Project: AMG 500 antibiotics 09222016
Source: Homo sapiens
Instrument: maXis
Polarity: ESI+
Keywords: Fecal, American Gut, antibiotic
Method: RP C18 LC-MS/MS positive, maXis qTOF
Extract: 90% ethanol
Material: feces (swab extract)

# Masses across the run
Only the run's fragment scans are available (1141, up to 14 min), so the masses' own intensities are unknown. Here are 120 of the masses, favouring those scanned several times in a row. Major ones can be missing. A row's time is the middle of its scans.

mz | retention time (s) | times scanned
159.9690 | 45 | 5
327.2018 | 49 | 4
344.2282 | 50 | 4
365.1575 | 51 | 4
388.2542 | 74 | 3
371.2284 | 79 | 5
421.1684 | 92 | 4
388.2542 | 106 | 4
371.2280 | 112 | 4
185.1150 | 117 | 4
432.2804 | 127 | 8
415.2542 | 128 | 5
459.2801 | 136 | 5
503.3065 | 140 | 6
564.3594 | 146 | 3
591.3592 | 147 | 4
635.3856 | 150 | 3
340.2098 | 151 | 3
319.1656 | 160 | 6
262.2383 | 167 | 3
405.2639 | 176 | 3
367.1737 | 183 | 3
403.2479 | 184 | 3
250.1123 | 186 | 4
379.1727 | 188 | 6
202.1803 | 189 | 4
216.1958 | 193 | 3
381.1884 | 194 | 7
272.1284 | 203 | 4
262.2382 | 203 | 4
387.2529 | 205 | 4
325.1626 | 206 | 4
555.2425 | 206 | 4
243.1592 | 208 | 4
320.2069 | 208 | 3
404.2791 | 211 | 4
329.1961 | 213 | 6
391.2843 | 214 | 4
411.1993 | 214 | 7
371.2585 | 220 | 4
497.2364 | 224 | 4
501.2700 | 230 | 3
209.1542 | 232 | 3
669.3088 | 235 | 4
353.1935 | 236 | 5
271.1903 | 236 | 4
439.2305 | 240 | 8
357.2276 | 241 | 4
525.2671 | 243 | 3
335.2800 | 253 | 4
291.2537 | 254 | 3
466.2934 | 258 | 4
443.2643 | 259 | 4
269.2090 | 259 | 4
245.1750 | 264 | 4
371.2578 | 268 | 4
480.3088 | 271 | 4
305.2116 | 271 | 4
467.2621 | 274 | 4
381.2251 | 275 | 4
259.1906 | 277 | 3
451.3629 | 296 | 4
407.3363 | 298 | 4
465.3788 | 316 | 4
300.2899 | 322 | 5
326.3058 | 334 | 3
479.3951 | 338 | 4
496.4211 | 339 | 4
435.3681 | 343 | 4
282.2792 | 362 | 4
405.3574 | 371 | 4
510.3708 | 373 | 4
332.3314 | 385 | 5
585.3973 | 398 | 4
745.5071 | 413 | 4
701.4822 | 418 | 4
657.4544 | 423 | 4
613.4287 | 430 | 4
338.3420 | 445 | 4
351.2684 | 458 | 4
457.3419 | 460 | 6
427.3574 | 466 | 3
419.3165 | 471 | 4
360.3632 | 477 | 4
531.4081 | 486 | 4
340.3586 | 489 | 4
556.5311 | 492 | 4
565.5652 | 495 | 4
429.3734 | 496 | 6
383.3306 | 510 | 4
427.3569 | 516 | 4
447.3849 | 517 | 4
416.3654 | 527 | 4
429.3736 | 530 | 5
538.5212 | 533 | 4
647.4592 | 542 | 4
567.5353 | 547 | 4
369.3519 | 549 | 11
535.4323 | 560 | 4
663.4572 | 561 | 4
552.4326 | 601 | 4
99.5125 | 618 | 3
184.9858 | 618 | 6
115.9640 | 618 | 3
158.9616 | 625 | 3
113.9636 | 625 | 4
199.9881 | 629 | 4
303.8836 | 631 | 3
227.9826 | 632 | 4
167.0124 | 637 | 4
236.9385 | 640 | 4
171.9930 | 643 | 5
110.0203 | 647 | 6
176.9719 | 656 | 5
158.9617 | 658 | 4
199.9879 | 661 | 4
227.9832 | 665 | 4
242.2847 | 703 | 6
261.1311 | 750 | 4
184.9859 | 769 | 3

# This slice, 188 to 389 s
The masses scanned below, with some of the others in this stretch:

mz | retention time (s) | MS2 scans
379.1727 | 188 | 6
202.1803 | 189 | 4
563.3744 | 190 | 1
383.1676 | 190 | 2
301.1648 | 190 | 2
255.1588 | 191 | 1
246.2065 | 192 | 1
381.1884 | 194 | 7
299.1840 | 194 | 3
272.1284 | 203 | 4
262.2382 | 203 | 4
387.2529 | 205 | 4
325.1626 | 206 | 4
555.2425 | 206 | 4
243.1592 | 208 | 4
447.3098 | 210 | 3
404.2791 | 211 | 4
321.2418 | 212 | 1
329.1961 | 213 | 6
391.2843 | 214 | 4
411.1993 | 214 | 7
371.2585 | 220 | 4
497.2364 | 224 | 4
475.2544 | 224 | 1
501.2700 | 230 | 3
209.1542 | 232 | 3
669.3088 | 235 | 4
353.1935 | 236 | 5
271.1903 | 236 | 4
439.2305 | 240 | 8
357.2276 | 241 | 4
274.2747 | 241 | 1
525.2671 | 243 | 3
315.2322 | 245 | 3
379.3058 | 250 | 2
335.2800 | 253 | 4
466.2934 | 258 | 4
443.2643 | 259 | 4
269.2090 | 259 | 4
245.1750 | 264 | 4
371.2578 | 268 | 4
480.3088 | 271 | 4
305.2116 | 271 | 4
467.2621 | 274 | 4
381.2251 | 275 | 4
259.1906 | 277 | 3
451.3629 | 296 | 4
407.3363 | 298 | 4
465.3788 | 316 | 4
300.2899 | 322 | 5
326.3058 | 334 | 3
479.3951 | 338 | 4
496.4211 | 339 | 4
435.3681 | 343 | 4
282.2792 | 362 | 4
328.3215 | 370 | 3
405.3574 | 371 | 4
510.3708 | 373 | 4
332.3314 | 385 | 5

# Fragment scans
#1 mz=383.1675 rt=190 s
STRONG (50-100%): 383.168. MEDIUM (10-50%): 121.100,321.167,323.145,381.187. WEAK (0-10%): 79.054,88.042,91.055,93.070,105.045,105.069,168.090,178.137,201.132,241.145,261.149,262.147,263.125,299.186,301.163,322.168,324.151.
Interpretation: Ion C17H28NaO8+, likely [M+Na]+ of C17H28O8; structure open.

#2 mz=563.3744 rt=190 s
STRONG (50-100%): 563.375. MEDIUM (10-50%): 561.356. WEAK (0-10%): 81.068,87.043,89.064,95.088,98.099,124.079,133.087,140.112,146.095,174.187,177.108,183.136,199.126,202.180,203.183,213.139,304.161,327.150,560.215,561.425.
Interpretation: Best ion formula, uncertain: C27H56NaO10+. Another ion of the same compound would help confirm this.

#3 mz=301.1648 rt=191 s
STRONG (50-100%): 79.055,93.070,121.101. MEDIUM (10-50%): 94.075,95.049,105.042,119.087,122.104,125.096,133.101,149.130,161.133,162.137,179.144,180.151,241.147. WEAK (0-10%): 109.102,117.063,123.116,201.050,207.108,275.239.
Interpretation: Ion C15H25O6+, likely [M+H]+ of C15H24O6; structure open.
Annotated peaks: m/z 161.133 C12H17+ | m/z 133.101 C10H13+ | m/z 125.096 C8H13O+ | m/z 121.101 C9H13+ | m/z 109.102 C8H13+ | m/z 95.049 C6H7O+ | m/z 93.070 C7H9+ | m/z 79.055 C6H7+

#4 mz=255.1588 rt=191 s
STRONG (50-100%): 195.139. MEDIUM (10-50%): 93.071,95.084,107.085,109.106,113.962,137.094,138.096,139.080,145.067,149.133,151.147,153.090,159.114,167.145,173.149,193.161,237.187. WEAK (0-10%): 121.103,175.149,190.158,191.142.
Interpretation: Best ion formula, uncertain: C14H23O4+. A better scan would help confirm this.

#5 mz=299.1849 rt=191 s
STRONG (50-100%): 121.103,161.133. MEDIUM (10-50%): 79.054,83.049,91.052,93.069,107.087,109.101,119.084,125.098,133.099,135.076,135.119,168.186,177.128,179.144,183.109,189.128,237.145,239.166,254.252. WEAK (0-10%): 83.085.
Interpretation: The ion is C16H27O5+. A better scan would help confirm this.

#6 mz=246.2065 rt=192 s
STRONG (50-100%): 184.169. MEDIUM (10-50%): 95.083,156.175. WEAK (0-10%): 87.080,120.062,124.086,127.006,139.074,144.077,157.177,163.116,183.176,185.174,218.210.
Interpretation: Ion C13H28NO3+, likely [M+H]+ of C13H27NO3; structure open. A better scan would help confirm this.
Annotated peaks: m/z 184.169 C11H22NO+ | m/z 156.175 C10H22N+ | m/z 87.080 C5H11O+

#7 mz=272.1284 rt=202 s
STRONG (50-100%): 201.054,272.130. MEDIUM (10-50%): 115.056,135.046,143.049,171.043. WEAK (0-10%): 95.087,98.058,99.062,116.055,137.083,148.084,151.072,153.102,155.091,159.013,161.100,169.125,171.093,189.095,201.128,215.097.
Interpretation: The ion is C16H18NO3+. A better scan would help confirm this.

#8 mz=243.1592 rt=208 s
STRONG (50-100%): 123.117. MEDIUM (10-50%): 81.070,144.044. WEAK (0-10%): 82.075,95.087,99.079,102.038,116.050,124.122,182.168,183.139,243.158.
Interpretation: Ion C13H23O4+, likely [M+H]+ of C13H22O4; structure open.
Annotated peaks: m/z 243.158 C13H23O4+ (precursor) | m/z 123.117 C9H15+ | m/z 81.070 C6H9+

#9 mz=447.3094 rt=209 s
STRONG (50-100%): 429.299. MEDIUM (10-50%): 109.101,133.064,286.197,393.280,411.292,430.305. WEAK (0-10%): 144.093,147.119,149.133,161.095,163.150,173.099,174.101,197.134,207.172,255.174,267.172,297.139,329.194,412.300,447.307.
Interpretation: The ion is C27H43O5+.
Annotated peaks: m/z 447.307 C27H43O5+ (precursor) | m/z 430.305 C27H42O4+• | m/z 429.299 C27H41O4+ | m/z 411.292 C27H39O3+ | m/z 393.280 C27H37O2+ | m/z 255.174 C18H23O+ | m/z 149.133 C11H17+ | m/z 133.064 C9H9O+ | m/z 109.101 C8H13+
Possible structures for C27H42O5 [M+H]+ (probability): CC1CCC2(OC1)OC1CC3C4CCC5CC(O)CCC5(C)C4C(=O)C(O)C3(C)C1C2C 21% | CC(CCC(=O)O)C1CCC2(C)C3C(=O)CC4C(C)(C)C(O)CCC4(C)C3C(=O)CC12C 19% | none of these 60%

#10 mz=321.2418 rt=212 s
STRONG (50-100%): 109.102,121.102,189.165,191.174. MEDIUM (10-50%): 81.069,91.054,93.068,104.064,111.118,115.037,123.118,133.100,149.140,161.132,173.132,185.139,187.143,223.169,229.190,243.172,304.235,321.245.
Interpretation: The ion is C20H33O3+.

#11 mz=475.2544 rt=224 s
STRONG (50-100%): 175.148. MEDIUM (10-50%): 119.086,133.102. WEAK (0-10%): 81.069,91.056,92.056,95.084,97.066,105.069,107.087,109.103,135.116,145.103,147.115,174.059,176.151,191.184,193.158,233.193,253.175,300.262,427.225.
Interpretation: Fragments with one fitting formula: 133.102 C10H13+, 119.086 C9H11+.

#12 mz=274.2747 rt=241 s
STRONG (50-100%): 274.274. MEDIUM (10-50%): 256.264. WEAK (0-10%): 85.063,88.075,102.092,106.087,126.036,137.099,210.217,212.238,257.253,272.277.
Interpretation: Ion C16H36NO2+, likely [M+H]+ of C16H35NO2; structure open.
Annotated peaks: m/z 274.274 C16H36NO2+ (precursor) | m/z 256.264 C16H34NO+ | m/z 212.238 C14H30N+ | m/z 106.087 C4H12NO2+ | m/z 102.092 C5H12NO+ | m/z 88.075 C4H10NO+
Possible structures (probability): Lauryldiethanolamine, CCCCCCCCCCCCN(CCO)CCO as [M+H]+ 39% | Palmitic acid, CCCCCCCCCCCCCCCC(=O)O as [M+NH4]+ 15% | none of these 46%

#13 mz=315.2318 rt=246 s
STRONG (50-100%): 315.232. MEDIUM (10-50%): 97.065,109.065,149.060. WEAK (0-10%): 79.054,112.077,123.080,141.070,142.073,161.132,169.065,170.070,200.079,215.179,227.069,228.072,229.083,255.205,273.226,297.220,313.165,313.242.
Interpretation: The ion is C21H31O2+.
Annotated peaks: m/z 315.232 C21H31O2+ (precursor) | m/z 297.220 C21H29O+ | m/z 215.179 C16H23+ | m/z 169.065 C12H9O+ | m/z 161.132 C12H17+ | m/z 149.060 C9H9O2+ | m/z 141.070 C11H9+ | m/z 123.080 C8H11O+ | m/z 109.065 C7H9O+ | m/z 97.065 C6H9O+ | m/z 79.054 C6H7+
Possible structures for C21H30O2 [M+H]+ (probability): CC1C=CC2C3CCC4=CC(=O)CCC4(C)C3CCC2(C)C1O 4% | C=COC1CCC2C3CCC4=CC(=O)CCC4(C)C3CCC12C 3% | Vinyltestosterone, C=CC1(O)CCC2C3CCC4=CC(=O)CCC4(C)C3CCC21C 3% | CC12CCC(=O)C=C1CCC1C2CCC2(C)C1CCC21CC1O 3% | none of these 87%

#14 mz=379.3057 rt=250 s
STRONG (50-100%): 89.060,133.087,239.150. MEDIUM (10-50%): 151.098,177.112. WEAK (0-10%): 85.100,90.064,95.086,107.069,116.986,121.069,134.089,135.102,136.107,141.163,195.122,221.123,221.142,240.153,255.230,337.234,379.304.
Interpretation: Ion C20H43O6+, likely [M+H]+ of C20H42O6; structure open. Class: Organooxygen compounds.
Annotated peaks: m/z 379.304 C20H43O6+ (precursor) | m/z 239.150 C10H23O6+ | m/z 195.122 C8H19O5+ | m/z 177.112 C8H17O4+ | m/z 133.087 C6H13O3+ | m/z 89.060 C4H9O2+
Possible structures for C20H42O6 [M+H]+ (probability): 2-[2-[2-[2-(2-decoxyethoxy)ethoxy]ethoxy]ethoxy]ethanol, CCCCCCCCCCOCCOCCOCCOCCOCCO 43% | CCCCCCCCC(C)OCCOCCOCCOCCOCCO 17% | CCCCCCC(C)CCOCCOCCOCCOCCOCCO 4% | none of these 36%

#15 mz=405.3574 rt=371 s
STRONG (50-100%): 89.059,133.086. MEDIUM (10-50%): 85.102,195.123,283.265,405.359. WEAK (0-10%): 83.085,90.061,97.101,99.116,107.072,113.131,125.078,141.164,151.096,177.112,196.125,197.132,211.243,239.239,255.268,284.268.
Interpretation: Tentatively 2-[2-[2-(2-pentadecoxyethoxy)ethoxy]ethoxy]ethanol, CCCCCCCCCCCCCCCOCCOCCOCCOCCO or a related isomer (C23H48O5, [M+H]+). Class: Organooxygen compounds.
Annotated peaks: m/z 405.359 C23H49O5+ (precursor) | m/z 255.268 C17H35O+ | m/z 195.123 C8H19O5+ | m/z 151.096 C6H15O4+ | m/z 99.116 C7H15+ | m/z 85.102 C6H13+ | m/z 83.085 C6H11+

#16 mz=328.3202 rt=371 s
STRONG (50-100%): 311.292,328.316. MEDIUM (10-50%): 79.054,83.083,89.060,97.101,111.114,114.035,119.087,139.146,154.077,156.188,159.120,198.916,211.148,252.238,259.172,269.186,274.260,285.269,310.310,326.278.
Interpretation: Precursor loses NH3 to 311.292, H2O to 310.310. Fragments with one fitting formula: 97.101 C7H13+, 89.060 C4H9O2+, 79.054 C6H7+.

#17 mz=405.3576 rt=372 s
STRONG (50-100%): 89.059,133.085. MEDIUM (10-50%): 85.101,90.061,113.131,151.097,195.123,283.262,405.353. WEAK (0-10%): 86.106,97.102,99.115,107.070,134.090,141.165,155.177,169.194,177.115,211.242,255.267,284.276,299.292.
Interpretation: Tentatively 2-[2-[2-(2-pentadecoxyethoxy)ethoxy]ethoxy]ethanol, CCCCCCCCCCCCCCCOCCOCCOCCOCCO or a related isomer (C23H48O5, [M+H]+).
Annotated peaks: m/z 405.353 C23H49O5+ (precursor) | m/z 211.242 C15H31+ | m/z 195.123 C8H19O5+ | m/z 151.097 C6H15O4+ | m/z 107.070 C4H11O3+ | m/z 85.101 C6H13+

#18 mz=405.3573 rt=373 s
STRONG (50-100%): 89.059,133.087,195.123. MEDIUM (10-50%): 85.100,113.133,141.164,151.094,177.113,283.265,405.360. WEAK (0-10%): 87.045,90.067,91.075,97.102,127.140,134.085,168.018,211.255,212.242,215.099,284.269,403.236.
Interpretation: Tentatively 2-[2-[2-(2-pentadecoxyethoxy)ethoxy]ethoxy]ethanol, CCCCCCCCCCCCCCCOCCOCCOCCOCCO or a related isomer (C23H48O5, [M+H]+).
Annotated peaks: m/z 405.360 C23H49O5+ (precursor) | m/z 195.123 C8H19O5+ | m/z 141.164 C10H21+ | m/z 113.133 C8H17+ | m/z 97.102 C7H13+ | m/z 91.075 C4H11O2+ | m/z 87.045 C4H7O2+ | m/z 85.100 C6H13+

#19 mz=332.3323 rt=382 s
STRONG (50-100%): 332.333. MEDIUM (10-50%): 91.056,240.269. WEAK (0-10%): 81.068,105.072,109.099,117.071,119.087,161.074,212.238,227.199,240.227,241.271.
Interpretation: The ion is C23H42N+. A better scan would help confirm this.

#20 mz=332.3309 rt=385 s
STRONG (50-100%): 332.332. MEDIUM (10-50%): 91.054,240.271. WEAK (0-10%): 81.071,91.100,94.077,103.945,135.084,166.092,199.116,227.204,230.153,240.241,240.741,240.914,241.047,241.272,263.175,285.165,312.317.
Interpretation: Tentatively Benzyl-dimethyl-tetradecylammonium, CCCCCCCCCCCCCC[N+](C)(C)Cc1ccccc1 or a related isomer (C23H42N, [M]+). A better scan would help confirm this.
Annotated peaks: m/z 332.332 C23H42N+ (precursor) | m/z 91.054 C7H7+
Possible structures (probability): Benzyl-dimethyl-tetradecylammonium, CCCCCCCCCCCCCC[N+](C)(C)Cc1ccccc1 as [M]+ 32% | N-benzylhexadecan-1-amine, CCCCCCCCCCCCCCCCNCc1ccccc1 as [M+H]+ 6% | Piptamine(antibiotic), CCCCCCCCCCCCCCCN(C)Cc1ccccc1 as [M+H]+ 3% | none of these 59%

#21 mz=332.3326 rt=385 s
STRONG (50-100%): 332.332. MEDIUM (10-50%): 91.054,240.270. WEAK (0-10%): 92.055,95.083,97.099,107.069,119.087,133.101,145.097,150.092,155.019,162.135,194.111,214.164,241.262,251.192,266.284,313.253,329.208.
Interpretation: Tentatively Benzyl-dimethyl-tetradecylammonium, CCCCCCCCCCCCCC[N+](C)(C)Cc1ccccc1 or a related isomer (C23H42N, [M]+). A better scan would help confirm this.
Annotated peaks: m/z 332.332 C23H42N+ (precursor) | m/z 133.101 C10H13+ | m/z 91.054 C7H7+
Possible structures (probability): Benzyl-dimethyl-tetradecylammonium, CCCCCCCCCCCCCC[N+](C)(C)Cc1ccccc1 as [M]+ 32% | N-benzylhexadecan-1-amine, CCCCCCCCCCCCCCCCNCc1ccccc1 as [M+H]+ 6% | Piptamine(antibiotic), CCCCCCCCCCCCCCCN(C)Cc1ccccc1 as [M+H]+ 3% | none of these 59%

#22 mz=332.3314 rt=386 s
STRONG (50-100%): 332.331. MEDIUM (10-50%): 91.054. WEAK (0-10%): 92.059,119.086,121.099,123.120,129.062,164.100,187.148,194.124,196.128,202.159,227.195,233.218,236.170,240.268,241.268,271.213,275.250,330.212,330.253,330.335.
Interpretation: Tentatively Benzyl-dimethyl-tetradecylammonium, CCCCCCCCCCCCCC[N+](C)(C)Cc1ccccc1 or a related isomer (C23H42N, [M]+). Class: Benzene and substituted derivatives.
Annotated peaks: m/z 332.331 C23H42N+ (precursor) | m/z 240.268 C16H34N+ | m/z 119.086 C9H11+ | m/z 91.054 C7H7+
Possible structures (probability): Benzyl-dimethyl-tetradecylammonium, CCCCCCCCCCCCCC[N+](C)(C)Cc1ccccc1 as [M]+ 35% | N-benzylhexadecan-1-amine, CCCCCCCCCCCCCCCCNCc1ccccc1 as [M+H]+ 6% | Piptamine(antibiotic), CCCCCCCCCCCCCCCN(C)Cc1ccccc1 as [M+H]+ 4% | none of these 55%

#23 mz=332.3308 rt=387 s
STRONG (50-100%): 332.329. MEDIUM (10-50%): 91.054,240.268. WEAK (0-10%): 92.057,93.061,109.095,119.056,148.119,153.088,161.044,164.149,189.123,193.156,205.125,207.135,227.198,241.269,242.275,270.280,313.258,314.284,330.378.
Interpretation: Tentatively Benzyl-dimethyl-tetradecylammonium, CCCCCCCCCCCCCC[N+](C)(C)Cc1ccccc1 or a related isomer (C23H42N, [M]+). Class: Benzene and substituted derivatives.
Annotated peaks: m/z 332.329 C23H42N+ (precursor) | m/z 240.268 C16H34N+ | m/z 91.054 C7H7+

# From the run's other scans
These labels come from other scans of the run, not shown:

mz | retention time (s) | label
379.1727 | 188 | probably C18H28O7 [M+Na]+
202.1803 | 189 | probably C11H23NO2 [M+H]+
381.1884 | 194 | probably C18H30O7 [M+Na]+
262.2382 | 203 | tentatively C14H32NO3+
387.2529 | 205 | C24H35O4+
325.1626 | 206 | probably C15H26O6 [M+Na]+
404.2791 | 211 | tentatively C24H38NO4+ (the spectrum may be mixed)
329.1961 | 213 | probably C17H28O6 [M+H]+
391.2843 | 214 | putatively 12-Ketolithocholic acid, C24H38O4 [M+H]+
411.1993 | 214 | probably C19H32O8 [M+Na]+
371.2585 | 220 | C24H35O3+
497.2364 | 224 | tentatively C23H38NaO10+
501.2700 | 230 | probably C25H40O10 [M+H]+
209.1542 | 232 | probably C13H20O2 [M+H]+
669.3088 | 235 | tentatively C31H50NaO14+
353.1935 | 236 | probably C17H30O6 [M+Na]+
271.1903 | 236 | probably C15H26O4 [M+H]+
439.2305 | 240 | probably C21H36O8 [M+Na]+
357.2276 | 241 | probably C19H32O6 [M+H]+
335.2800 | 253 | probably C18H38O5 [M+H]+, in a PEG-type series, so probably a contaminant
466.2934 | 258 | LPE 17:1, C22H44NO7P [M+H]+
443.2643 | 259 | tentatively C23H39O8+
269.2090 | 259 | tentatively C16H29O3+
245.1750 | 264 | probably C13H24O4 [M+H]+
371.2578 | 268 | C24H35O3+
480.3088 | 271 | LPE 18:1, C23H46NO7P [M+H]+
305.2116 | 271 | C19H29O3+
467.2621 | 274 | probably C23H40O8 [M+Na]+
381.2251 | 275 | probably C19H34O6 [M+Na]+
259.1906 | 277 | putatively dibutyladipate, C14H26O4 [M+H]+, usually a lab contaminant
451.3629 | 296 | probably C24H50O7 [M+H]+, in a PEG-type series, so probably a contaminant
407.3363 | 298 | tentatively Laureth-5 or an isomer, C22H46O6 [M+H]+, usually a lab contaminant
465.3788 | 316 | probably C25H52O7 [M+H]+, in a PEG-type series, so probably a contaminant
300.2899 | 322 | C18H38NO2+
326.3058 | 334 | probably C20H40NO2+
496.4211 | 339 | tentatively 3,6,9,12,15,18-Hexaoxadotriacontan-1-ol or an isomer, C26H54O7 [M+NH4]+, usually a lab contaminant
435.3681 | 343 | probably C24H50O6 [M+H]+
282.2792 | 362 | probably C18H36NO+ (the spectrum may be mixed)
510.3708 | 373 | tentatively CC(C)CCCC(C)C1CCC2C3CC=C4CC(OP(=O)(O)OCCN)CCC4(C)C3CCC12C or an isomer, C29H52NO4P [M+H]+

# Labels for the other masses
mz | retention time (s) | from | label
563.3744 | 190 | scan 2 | tentatively C27H56NaO10+
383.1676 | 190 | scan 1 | probably C17H28O8 [M+Na]+
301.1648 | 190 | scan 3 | probably C15H24O6 [M+H]+
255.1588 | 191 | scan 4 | tentatively C14H23O4+
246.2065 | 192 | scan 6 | probably C13H27NO3 [M+H]+
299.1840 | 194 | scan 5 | probably C16H27O5+
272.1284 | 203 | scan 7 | probably C16H18NO3+
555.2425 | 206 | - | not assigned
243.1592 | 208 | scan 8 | probably C13H22O4 [M+H]+
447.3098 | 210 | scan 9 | C27H43O5+
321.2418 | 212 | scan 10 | probably C20H33O3+
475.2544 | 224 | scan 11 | not assigned
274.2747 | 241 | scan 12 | probably C16H35NO2 [M+H]+
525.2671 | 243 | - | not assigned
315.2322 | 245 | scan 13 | C21H31O2+
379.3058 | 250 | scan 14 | probably C20H42O6 [M+H]+, in a PEG-type series, so probably a contaminant
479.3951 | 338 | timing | probably [M+H]+ of the molecule that gives 496.4211 (tentatively 3,6,9,12,15,18-Hexaoxadotriacontan-1-ol or an isomer), usually a lab contaminant
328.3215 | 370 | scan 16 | not assigned
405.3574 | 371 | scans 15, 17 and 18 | tentatively 2-[2-[2-(2-pentadecoxyethoxy)ethoxy]ethoxy]ethanol or an isomer, C23H48O5 [M+H]+, usually a lab contaminant
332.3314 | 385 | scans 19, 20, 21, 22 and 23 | tentatively Benzyl-dimethyl-tetradecylammonium or an isomer, C23H42N [M]+, usually a lab contaminant

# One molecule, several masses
- At 339 s, 2 masses probably come from one molecule, tentatively 3,6,9,12,15,18-Hexaoxadotriacontan-1-ol or an isomer (C26H54O7), usually a lab contaminant: 496.4211 [M+NH4]+ and 479.3951 [M+H]+.